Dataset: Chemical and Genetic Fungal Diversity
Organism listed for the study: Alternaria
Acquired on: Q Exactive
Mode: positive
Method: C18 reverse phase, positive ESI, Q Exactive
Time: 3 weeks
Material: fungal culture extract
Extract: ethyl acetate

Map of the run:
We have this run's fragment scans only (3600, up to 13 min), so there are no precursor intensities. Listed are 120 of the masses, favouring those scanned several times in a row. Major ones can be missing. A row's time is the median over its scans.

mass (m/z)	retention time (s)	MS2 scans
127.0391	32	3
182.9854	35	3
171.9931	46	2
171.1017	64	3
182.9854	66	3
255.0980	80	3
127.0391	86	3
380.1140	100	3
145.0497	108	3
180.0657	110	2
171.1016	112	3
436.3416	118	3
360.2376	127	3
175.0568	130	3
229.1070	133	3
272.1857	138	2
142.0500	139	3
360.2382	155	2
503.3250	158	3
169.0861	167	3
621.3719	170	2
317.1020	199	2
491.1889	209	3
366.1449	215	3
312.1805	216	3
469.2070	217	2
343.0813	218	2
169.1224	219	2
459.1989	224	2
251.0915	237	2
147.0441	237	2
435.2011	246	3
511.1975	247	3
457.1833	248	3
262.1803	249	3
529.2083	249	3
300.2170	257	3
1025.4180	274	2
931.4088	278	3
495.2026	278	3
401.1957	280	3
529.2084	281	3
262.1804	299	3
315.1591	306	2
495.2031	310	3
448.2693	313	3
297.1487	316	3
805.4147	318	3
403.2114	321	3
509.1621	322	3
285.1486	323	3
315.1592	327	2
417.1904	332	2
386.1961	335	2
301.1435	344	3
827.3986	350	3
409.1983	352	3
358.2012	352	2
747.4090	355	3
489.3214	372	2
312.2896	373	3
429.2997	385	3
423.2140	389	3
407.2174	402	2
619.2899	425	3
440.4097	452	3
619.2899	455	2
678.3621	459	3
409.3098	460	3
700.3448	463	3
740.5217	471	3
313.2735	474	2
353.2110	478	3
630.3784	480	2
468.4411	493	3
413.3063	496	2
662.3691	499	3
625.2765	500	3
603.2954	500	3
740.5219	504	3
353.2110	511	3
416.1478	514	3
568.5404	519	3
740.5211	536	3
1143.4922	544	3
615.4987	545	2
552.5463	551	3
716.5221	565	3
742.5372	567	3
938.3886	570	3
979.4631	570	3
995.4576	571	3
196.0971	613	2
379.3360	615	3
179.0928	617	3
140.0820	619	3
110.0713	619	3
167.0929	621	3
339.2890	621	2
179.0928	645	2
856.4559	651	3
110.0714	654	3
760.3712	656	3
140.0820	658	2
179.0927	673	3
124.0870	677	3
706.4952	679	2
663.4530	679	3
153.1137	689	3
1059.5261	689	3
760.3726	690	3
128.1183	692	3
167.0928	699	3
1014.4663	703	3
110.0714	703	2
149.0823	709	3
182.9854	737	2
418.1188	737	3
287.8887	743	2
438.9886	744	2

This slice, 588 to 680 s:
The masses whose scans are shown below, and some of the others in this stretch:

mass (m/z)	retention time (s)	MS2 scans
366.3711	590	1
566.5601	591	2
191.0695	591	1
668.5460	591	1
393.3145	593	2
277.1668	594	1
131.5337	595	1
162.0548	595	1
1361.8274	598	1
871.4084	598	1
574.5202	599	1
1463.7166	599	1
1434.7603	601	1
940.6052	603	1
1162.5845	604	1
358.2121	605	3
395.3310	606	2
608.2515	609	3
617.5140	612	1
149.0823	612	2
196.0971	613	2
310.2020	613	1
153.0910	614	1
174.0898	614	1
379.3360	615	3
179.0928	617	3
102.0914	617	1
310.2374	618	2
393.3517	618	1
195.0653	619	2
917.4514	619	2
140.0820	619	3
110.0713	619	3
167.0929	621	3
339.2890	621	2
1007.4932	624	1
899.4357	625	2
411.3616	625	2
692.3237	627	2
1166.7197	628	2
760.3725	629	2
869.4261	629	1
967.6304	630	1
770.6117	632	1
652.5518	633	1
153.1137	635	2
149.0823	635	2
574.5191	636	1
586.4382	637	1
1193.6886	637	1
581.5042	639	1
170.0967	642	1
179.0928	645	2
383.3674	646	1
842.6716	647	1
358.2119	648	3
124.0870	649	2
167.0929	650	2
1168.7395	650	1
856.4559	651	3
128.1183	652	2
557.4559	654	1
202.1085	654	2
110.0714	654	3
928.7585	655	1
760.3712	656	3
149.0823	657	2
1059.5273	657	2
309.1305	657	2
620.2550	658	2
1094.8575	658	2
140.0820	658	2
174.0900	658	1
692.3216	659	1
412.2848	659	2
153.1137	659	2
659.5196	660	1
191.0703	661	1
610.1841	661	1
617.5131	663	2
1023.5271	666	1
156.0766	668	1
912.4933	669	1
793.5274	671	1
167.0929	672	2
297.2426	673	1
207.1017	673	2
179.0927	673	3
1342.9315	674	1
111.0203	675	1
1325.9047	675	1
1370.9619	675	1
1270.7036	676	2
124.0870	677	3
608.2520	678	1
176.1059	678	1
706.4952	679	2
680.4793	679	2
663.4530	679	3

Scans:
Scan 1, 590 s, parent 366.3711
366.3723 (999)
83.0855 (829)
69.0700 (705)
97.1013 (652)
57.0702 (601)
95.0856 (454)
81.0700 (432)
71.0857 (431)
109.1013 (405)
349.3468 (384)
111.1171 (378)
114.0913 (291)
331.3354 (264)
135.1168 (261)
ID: Likely formula C24H47NO ([M+H]+, ion C24H48NO+).
Peak formulas, by exact mass: m/z 366.3723 precursor | m/z 349.3468 C24H45O+ (NH3 lost) | m/z 331.3354 C24H43+ (H2O + NH3 lost) | m/z 135.1168 C10H15+ | m/z 114.0913 C6H12NO+ | m/z 111.1171 C8H15+ | m/z 109.1013 C8H13+ | m/z 97.1013 C7H13+ | m/z 95.0856 C7H11+ | m/z 83.0855 C6H11+ | m/z 81.0700 C6H9+ | m/z 71.0857 C5H11+ | m/z 69.0700 C5H9+ | m/z 57.0702 C4H9+

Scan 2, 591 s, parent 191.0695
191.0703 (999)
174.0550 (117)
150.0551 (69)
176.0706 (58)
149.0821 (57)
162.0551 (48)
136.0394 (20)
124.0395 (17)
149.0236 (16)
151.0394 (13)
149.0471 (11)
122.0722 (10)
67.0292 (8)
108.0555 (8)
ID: Best ion formula, uncertain: C11H11O3+. This scan alone may not settle the call.

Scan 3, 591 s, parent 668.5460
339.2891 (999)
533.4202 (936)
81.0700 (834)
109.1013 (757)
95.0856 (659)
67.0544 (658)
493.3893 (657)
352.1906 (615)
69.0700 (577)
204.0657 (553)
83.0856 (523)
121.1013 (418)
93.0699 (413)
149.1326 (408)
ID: Best ion formula, uncertain: C39H74NO7+.
Peak formulas, by exact mass: m/z 493.3893 C30H53O5+ | m/z 339.2891 C21H39O3+ | m/z 204.0657 C11H10NO3+ | m/z 149.1326 C11H17+ | m/z 121.1013 C9H13+ | m/z 109.1013 C8H13+ | m/z 95.0856 C7H11+ | m/z 93.0699 C7H9+ | m/z 83.0856 C6H11+ | m/z 81.0700 C6H9+ | m/z 69.0700 C5H9+ | m/z 67.0544 C5H7+

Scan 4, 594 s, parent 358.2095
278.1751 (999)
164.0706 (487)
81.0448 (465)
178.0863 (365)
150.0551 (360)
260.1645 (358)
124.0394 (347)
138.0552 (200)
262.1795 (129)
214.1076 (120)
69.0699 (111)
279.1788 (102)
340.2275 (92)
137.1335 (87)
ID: Small ions: 138.0552 C7H8NO2+, 124.0394 C6H6NO2+, 81.0448 C4H5N2+, 69.0699 C5H9+.

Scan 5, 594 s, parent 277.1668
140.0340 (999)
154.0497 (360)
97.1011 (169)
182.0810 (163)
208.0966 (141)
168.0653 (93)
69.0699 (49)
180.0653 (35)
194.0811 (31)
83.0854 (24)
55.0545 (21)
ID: Small ions: 97.1011 C7H13+.

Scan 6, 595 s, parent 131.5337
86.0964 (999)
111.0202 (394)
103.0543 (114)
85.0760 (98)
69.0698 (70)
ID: Not annotated.

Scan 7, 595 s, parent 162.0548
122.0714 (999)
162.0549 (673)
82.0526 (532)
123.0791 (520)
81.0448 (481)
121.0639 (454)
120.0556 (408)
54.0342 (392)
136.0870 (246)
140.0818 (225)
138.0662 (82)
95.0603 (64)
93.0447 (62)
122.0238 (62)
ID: Best ion formula, uncertain: C9H8NO2+. The call may need more than this one scan. Some main peaks are unassigned, so the spectrum may be mixed.

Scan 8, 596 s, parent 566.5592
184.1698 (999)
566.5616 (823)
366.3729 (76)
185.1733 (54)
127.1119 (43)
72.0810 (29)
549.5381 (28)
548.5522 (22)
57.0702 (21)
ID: Likely formula C35H71N3O2 ([M+H]+, ion C35H72N3O2+).
Peak formulas, by exact mass: m/z 566.5616 precursor | m/z 366.3729 C24H48NO+ | m/z 184.1698 C11H22NO+ | m/z 127.1119 C8H15O+
Chance of each structure for C35H71N3O2 [M+H]+: CCCCCCCCCCCCCCCCCCCC(=O)NCCCCNCCCNC(=O)CCCCCCC (in silico) 0.14 | something else 0.86

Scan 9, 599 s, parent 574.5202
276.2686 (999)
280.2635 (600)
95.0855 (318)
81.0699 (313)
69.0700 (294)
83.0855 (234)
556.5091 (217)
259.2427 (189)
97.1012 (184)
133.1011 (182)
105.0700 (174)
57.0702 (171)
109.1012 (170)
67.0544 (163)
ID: Likely the lipid Cer 37:4;O2 (C37H67NO3, [M+H]+).
Peak formulas, by exact mass: m/z 556.5091 C37H66NO2+ (H2O lost) | m/z 280.2635 C18H34NO+ | m/z 276.2686 C19H34N+ | m/z 259.2427 C19H31+ | m/z 133.1011 C10H13+ | m/z 109.1012 C8H13+ | m/z 105.0700 C8H9+ | m/z 97.1012 C7H13+ | m/z 95.0855 C7H11+ | m/z 83.0855 C6H11+ | m/z 81.0699 C6H9+ | m/z 69.0700 C5H9+ | m/z 67.0544 C5H7+ | m/z 57.0702 C4H9+

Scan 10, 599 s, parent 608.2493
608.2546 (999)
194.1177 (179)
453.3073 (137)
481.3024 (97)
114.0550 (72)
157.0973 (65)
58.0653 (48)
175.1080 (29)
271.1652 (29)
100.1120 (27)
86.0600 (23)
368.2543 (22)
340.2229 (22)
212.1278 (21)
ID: Small ions: 157.0973 C7H13N2O2+, 114.0550 C5H8NO2+, 100.1120 C6H14N+, 86.0600 C4H8NO+, 58.0653 C3H8N+.

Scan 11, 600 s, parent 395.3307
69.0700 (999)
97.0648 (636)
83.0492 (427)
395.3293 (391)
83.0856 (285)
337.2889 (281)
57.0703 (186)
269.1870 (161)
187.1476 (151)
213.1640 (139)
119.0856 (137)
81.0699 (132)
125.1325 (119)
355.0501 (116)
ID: Likely formula C28H42O ([M+H]+, ion C28H43O+). Class: Steroids and steroid derivatives.
Peak formulas, by exact mass: m/z 395.3293 precursor | m/z 337.2889 C25H37+ (C3H6O lost) | m/z 213.1640 C16H21+ | m/z 187.1476 C14H19+ | m/z 125.1325 C9H17+ | m/z 119.0856 C9H11+ | m/z 97.0648 C6H9O+ | m/z 83.0856 C6H11+ | m/z 83.0492 C5H7O+ | m/z 81.0699 C6H9+ | m/z 69.0700 C5H9+ | m/z 57.0703 C4H9+
Chance of each structure for C28H42O [M+H]+: CC(C)C(C)C=CC(C)C1CCC2C3C=CC4=CC(=O)CCC4(C)C3CCC12C 0.32 | CC(C)C(C)C=CC(C)C1CCC2C1CCC1C3(C)CCC(=O)C=C3C=CC21C 0.10 | something else 0.58

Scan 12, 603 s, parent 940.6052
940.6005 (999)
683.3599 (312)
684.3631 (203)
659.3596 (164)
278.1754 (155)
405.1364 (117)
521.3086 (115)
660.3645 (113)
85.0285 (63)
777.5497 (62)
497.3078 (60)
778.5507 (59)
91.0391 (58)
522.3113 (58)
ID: Losses from the precursor: C6H10O5 to 778.5507. Small ions: 91.0391 C3H7O3+, 85.0285 C4H5O2+.

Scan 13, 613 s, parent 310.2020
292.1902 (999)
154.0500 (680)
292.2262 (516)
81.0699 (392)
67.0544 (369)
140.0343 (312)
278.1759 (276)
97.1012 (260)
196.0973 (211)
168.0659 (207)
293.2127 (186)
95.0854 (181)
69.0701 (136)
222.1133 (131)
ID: Best ion formula, uncertain: C17H28NO4+.
Peak formulas, by exact mass: m/z 292.1902 C17H26NO3+ (H2O lost) | m/z 278.1759 C16H24NO3+ (CH4O lost) | m/z 222.1133 C12H16NO3+ (C5H12O lost) | m/z 196.0973 C10H14NO3+ | m/z 168.0659 C8H10NO3+ | m/z 154.0500 C7H8NO3+ | m/z 140.0343 C6H6NO3+ | m/z 97.1012 C7H13+ | m/z 95.0854 C7H11+ | m/z 81.0699 C6H9+ | m/z 69.0701 C5H9+ | m/z 67.0544 C5H7+

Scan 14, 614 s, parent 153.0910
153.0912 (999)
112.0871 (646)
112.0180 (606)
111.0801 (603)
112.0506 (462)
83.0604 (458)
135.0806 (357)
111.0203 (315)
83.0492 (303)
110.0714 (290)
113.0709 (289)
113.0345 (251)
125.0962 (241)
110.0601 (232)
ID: Losses from the precursor: H2O to 135.0806, CO to 125.0962, C2H2O to 111.0801. Small ions: 135.0806 C9H11O+, 125.0962 C8H13O+, 113.0709 C5H9N2O+, 112.0871 C5H10N3+, 112.0506 C4H6N3O+, 110.0714 C5H8N3+, 110.0601 C6H8NO+, 83.0604 C4H7N2+, 83.0492 C5H7O+. Commonly read as 110.0714 (histidine immonium), though other structures fit.

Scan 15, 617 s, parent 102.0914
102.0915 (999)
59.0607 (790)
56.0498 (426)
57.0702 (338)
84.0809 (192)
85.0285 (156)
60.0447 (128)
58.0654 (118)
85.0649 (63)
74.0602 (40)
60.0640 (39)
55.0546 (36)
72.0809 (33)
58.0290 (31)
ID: The ion is C5H12NO+.
Peak formulas, by exact mass: m/z 102.0915 precursor | m/z 85.0649 C5H9O+ (NH3 lost) | m/z 84.0809 C5H10N+ (H2O lost) | m/z 74.0602 C3H8NO+ (C2H4 lost) | m/z 72.0809 C4H10N+ (CH2O lost) | m/z 60.0447 C2H6NO+ (C3H6 lost) | m/z 58.0654 C3H8N+ (C2H4O lost) | m/z 57.0702 C4H9+ (CH3NO lost) | m/z 56.0498 C3H6N+ (C2H6O lost) | m/z 55.0546 C4H7+ (CH5NO lost)

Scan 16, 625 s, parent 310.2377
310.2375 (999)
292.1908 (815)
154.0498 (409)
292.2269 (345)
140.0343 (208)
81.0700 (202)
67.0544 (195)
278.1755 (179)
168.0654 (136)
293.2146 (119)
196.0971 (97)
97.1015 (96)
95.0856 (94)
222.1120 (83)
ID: Best ion formula, uncertain: C18H32NO3+.
Peak formulas, by exact mass: m/z 310.2375 precursor | m/z 292.2269 C18H30NO2+ (H2O lost) | m/z 196.0971 C10H14NO3+ | m/z 168.0654 C8H10NO3+ | m/z 154.0498 C7H8NO3+ | m/z 140.0343 C6H6NO3+ | m/z 97.1015 C7H13+ | m/z 95.0856 C7H11+ | m/z 81.0700 C6H9+ | m/z 67.0544 C5H7+

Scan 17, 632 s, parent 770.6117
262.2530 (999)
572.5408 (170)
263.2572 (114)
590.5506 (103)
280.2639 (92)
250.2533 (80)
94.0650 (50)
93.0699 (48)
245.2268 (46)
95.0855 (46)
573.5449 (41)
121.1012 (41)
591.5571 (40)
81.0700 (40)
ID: Lipid HexCer 38:2;O3 (C44H83NO9, [M+H]+); chains and positions are not fixed.
Peak formulas, by exact mass: m/z 590.5506 C38H72NO3+ | m/z 572.5408 C38H70NO2+ | m/z 280.2639 C18H34NO+ | m/z 262.2530 C18H32N+ | m/z 250.2533 C17H32N+ | m/z 245.2268 C18H29+ | m/z 121.1012 C9H13+ | m/z 95.0855 C7H11+ | m/z 94.0650 C6H8N+ | m/z 93.0699 C7H9+

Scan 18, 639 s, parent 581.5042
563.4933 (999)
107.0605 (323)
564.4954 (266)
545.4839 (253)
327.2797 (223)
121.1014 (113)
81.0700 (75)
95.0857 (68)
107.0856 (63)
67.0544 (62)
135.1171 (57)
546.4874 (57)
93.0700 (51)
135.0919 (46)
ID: Best ion formula, uncertain: C38H65N2O2+.
Peak formulas, by exact mass: m/z 563.4933 C38H63N2O+ (H2O lost) | m/z 545.4839 C38H61N2+ (2 H2O lost) | m/z 327.2797 C22H35N2+ | m/z 135.1171 C10H15+ | m/z 135.0919 C8H11N2+ | m/z 121.1014 C9H13+ | m/z 107.0856 C8H11+ | m/z 107.0605 C6H7N2+ | m/z 95.0857 C7H11+ | m/z 93.0700 C7H9+ | m/z 81.0700 C6H9+ | m/z 67.0544 C5H7+

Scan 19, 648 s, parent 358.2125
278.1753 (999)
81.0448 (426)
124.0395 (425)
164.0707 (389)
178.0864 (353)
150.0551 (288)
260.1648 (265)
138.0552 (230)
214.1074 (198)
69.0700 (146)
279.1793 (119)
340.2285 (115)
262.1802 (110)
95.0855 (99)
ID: Candidate ion formulas, none certain: C20H28N3O3+, score 0.54. If right, neutral C20H27N3O3, [M+H]+. Under C20H28N3O3+: peaks explained: 278.1753 C16H24NO3+, 262.1802 C16H24NO2+, 260.1648 C16H22NO2+, 178.0864 C10H12NO2+, 164.0707 C9H10NO2+, 150.0551 C8H8NO2+, 138.0552 C7H8NO2+, 124.0395 C6H6NO2+, 95.0855 C7H11+, 81.0448 C4H5N2+, 69.0700 C5H9+.

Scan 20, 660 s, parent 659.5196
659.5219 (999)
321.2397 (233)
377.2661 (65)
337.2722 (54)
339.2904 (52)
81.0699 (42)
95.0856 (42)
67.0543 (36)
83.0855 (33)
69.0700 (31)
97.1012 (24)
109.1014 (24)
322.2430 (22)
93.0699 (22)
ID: Likely formula C39H72O6 ([M+Na]+, ion C39H72NaO6+).
Peak formulas, by exact mass: m/z 659.5219 precursor | m/z 377.2661 C21H38NaO4+ | m/z 339.2904 C21H39O3+ | m/z 337.2722 C19H38NaO3+ | m/z 321.2397 C18H34NaO3+ | m/z 109.1014 C8H13+ | m/z 97.1012 C7H13+ | m/z 95.0856 C7H11+ | m/z 93.0699 C7H9+ | m/z 83.0855 C6H11+ | m/z 81.0699 C6H9+ | m/z 69.0700 C5H9+ | m/z 67.0543 C5H7+
Chance of each structure for C39H72O6 [M+Na]+: CCCCCCC(O)CC=CCCCCCCCC(=O)OCCCOC(=O)CCCCCCCC=CCC(O)CCCCCC 0.11 | CCCCCCCCC1OC1CCCCCCCC(=O)OCC(C)OC(=O)CCCCCCCC1OC1CCCCCCCC 0.05 | something else 0.84

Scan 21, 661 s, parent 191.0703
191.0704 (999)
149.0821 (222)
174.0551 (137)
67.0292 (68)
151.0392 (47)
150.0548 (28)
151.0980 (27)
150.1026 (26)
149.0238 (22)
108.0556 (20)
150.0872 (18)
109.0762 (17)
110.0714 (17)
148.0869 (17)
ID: Small ions: 110.0714 C5H8N3+, 109.0762 C6H9N2+, 67.0292 C3H3N2+.

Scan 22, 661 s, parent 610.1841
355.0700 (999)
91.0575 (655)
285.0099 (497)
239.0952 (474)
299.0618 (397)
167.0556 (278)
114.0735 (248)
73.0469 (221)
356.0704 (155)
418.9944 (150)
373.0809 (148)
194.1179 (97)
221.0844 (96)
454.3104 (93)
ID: Likely siloxane background ion.

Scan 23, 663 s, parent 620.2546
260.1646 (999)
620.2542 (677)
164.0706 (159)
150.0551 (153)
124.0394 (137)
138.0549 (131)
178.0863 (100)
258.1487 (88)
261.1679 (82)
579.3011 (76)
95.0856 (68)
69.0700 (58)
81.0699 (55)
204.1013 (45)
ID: Candidate ion formulas, none certain: C27H42NO15+, score 0.82. Under C27H42NO15+: assigned product ions: 260.1646 C16H22NO2+, 258.1487 C16H20NO2+, 204.1013 C12H14NO2+, 178.0863 C10H12NO2+, 164.0706 C9H10NO2+, 150.0551 C8H8NO2+, 95.0856 C7H11+, 81.0699 C6H9+, 69.0700 C5H9+.

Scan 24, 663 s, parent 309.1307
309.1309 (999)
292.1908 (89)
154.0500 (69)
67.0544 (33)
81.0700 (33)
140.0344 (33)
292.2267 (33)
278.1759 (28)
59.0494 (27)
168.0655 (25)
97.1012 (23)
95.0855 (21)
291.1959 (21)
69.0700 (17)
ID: Best ion formula, uncertain: C14H22NaO6+. This scan alone may not settle the call.

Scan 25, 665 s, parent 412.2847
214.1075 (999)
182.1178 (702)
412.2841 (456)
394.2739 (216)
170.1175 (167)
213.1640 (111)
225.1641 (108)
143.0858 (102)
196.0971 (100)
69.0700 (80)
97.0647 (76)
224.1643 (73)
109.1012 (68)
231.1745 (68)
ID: The ion is C26H38NO3+.
Peak formulas, by exact mass: m/z 412.2841 precursor | m/z 394.2739 C26H36NO2+ (H2O lost) | m/z 231.1745 C16H23O+ | m/z 225.1641 C17H21+ | m/z 224.1643 C13H22NO2+ | m/z 213.1640 C16H21+ | m/z 196.0971 C10H14NO3+ | m/z 182.1178 C10H16NO2+ | m/z 170.1175 C9H16NO2+ | m/z 143.0858 C11H11+ | m/z 109.1012 C8H13+ | m/z 97.0647 C6H9O+ | m/z 69.0700 C5H9+

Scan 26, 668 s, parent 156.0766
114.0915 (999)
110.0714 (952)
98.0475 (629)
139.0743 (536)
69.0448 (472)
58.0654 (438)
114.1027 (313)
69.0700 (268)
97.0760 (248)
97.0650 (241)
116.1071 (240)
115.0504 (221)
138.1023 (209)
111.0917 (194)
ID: The ion is C6H10N3O2+.
Peak formulas, by exact mass: m/z 139.0743 C6H9N3O+• | m/z 115.0504 C4H7N2O2+ (C2H3N lost) | m/z 110.0714 C5H8N3+ (CH2O2 lost) | m/z 97.0760 C5H9N2+ (CHNO2 lost) | m/z 69.0700 C5H9+ (CHN3O2 lost) | m/z 69.0448 C3H5N2+ (C3H5NO2 lost) | m/z 58.0654 C3H8N+ (C3H2N2O2 lost)

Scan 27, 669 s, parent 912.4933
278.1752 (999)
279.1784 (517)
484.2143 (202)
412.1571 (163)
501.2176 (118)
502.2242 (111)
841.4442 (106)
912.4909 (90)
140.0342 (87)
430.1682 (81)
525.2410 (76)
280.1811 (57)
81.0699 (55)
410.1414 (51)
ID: Small ions: 140.0342 C6H6NO3+, 81.0699 C6H9+.

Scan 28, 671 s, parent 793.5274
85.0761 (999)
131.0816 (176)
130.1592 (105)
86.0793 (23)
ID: Small ions: 131.0816 C5H11N2O2+, 130.1592 C8H20N+, 85.0761 C4H9N2+.

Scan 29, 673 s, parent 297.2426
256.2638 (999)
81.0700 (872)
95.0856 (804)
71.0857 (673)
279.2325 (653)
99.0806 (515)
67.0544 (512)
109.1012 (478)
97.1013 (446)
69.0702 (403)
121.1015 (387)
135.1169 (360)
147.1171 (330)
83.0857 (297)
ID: The ion is C18H33O3+.
Peak formulas, by exact mass: m/z 279.2325 C18H31O2+ (H2O lost) | m/z 147.1171 C11H15+ | m/z 135.1169 C10H15+ | m/z 121.1015 C9H13+ | m/z 109.1012 C8H13+ | m/z 99.0806 C6H11O+ | m/z 97.1013 C7H13+ | m/z 95.0856 C7H11+ | m/z 83.0857 C6H11+ | m/z 81.0700 C6H9+ | m/z 71.0857 C5H11+ | m/z 69.0702 C5H9+ | m/z 67.0544 C5H7+

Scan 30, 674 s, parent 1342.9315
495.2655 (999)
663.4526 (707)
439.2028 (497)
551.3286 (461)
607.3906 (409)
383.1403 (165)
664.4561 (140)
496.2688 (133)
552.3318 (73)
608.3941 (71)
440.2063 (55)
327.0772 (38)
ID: Best ion formula, uncertain: C84H130NO8P2+. This ion alone may not settle the call.

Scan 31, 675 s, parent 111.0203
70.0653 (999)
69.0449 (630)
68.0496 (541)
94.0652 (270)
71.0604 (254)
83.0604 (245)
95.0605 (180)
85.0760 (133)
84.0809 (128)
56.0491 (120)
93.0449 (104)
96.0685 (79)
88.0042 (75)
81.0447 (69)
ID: Unknown.

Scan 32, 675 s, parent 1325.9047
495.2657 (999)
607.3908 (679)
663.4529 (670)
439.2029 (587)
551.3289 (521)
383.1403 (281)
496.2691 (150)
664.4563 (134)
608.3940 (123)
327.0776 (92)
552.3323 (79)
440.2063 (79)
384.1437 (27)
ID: Best ion formula, uncertain: C84H127O8P2+. This ion alone may not settle the call. Some main peaks are unassigned, so the spectrum may be mixed.

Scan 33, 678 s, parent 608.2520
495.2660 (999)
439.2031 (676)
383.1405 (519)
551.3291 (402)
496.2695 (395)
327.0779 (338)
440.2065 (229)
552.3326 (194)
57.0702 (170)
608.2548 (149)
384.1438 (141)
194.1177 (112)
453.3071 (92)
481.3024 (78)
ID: Small ions: 57.0702 C4H9+.

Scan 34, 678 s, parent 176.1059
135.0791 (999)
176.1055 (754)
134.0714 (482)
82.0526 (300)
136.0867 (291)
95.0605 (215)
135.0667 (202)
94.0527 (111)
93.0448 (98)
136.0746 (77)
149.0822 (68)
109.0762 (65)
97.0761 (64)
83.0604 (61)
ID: Small ions: 149.0822 C7H9N4+, 136.0867 C7H10N3+, 135.0667 C6H7N4+, 134.0714 C7H8N3+, 109.0762 C6H9N2+.

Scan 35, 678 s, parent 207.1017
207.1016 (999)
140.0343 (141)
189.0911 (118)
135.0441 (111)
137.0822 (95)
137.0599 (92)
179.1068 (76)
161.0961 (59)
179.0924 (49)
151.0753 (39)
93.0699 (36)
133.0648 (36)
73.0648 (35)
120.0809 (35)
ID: Losses from the precursor: H2O to 189.0911, CO to 179.1068, CH2O2 to 161.0961. Small ions: 93.0699 C7H9+, 73.0648 C4H9O+.

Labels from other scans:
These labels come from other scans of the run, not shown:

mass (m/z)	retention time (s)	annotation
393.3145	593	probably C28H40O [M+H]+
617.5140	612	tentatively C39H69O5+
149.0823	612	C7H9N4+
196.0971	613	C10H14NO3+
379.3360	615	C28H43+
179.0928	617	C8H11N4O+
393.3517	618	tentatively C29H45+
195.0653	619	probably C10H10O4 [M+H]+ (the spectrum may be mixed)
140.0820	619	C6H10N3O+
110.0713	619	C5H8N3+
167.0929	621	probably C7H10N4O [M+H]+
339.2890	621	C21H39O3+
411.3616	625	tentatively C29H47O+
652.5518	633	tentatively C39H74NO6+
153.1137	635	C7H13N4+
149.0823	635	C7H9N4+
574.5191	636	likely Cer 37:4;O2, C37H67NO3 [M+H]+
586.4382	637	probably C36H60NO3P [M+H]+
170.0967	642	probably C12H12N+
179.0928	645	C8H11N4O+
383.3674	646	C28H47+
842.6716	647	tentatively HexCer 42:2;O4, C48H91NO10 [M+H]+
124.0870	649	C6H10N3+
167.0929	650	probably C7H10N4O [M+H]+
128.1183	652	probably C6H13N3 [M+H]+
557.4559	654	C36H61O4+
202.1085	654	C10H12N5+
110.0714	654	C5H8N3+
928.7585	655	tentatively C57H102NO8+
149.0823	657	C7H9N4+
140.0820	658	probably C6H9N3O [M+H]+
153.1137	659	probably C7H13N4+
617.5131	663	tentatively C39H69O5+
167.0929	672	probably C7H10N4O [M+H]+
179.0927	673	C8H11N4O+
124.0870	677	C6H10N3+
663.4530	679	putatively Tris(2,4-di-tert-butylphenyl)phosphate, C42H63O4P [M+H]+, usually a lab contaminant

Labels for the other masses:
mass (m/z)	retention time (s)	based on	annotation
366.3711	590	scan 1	probably C24H47NO [M+H]+
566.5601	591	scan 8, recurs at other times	probably C35H71N3O2 [M+H]+ (perhaps background, or a peak's tail)
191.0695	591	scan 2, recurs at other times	tentatively C11H11O3+ (perhaps background, or a peak's tail)
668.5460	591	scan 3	tentatively C39H74NO7+
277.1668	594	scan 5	unlabelled
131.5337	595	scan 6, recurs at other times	unlabelled (perhaps background, or a peak's tail)
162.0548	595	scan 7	tentatively C9H8NO2+ (the spectrum may be mixed)
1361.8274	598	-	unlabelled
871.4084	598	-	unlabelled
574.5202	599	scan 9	likely Cer 37:4;O2, C37H67NO3 [M+H]+
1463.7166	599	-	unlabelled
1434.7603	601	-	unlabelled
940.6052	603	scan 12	unlabelled
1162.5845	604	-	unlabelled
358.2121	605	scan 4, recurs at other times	unlabelled (perhaps background, or a peak's tail)
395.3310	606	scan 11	probably C28H42O [M+H]+
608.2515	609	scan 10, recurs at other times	unlabelled (perhaps background, or a peak's tail)
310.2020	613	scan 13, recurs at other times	tentatively C17H28NO4+ (perhaps background, or a peak's tail)
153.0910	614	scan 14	unlabelled
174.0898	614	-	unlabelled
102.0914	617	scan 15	C5H12NO+
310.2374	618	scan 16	tentatively C18H32NO3+
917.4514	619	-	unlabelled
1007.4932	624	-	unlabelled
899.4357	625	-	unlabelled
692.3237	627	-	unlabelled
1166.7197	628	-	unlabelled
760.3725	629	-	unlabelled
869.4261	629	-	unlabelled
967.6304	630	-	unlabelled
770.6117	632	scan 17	HexCer 38:2;O3, C44H83NO9 [M+H]+
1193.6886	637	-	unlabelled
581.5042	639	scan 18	tentatively C38H65N2O2+
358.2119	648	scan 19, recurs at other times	unlabelled (perhaps background, or a peak's tail)
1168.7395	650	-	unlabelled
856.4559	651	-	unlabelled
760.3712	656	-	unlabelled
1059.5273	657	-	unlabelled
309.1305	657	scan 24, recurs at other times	tentatively C14H22NaO6+ (perhaps background, or a peak's tail)
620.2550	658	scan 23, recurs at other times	unlabelled (perhaps background, or a peak's tail)
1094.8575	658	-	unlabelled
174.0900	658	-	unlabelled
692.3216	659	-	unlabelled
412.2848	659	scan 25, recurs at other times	C26H38NO3+ (perhaps background, or a peak's tail)
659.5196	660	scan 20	probably C39H72O6 [M+Na]+
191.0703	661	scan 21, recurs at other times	unlabelled (perhaps background, or a peak's tail)
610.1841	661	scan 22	probably a siloxane background ion
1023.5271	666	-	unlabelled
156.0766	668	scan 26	C6H10N3O2+
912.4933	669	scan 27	unlabelled
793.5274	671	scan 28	unlabelled
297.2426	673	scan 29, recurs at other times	C18H33O3+ (perhaps background, or a peak's tail)
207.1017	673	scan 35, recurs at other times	unlabelled (perhaps background, or a peak's tail)
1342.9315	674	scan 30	tentatively C84H130NO8P2+
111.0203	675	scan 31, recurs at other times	unlabelled (perhaps background, or a peak's tail)
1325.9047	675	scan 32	tentatively C84H127O8P2+ (the spectrum may be mixed)
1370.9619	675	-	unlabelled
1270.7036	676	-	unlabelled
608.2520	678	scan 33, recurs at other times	unlabelled (perhaps background, or a peak's tail)
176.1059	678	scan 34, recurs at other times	unlabelled (perhaps background, or a peak's tail)
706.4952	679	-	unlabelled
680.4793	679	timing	probably [M+NH4]+ of the molecule that gives 663.4530 (putatively Tris(2,4-di-tert-butylphenyl)phosphate), usually a lab contaminant

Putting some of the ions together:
- At 679 s, 2 masses probably come from one molecule, putatively Tris(2,4-di-tert-butylphenyl)phosphate (C42H63O4P), usually a lab contaminant: 663.4530 [M+H]+ and 680.4793 [M+NH4]+.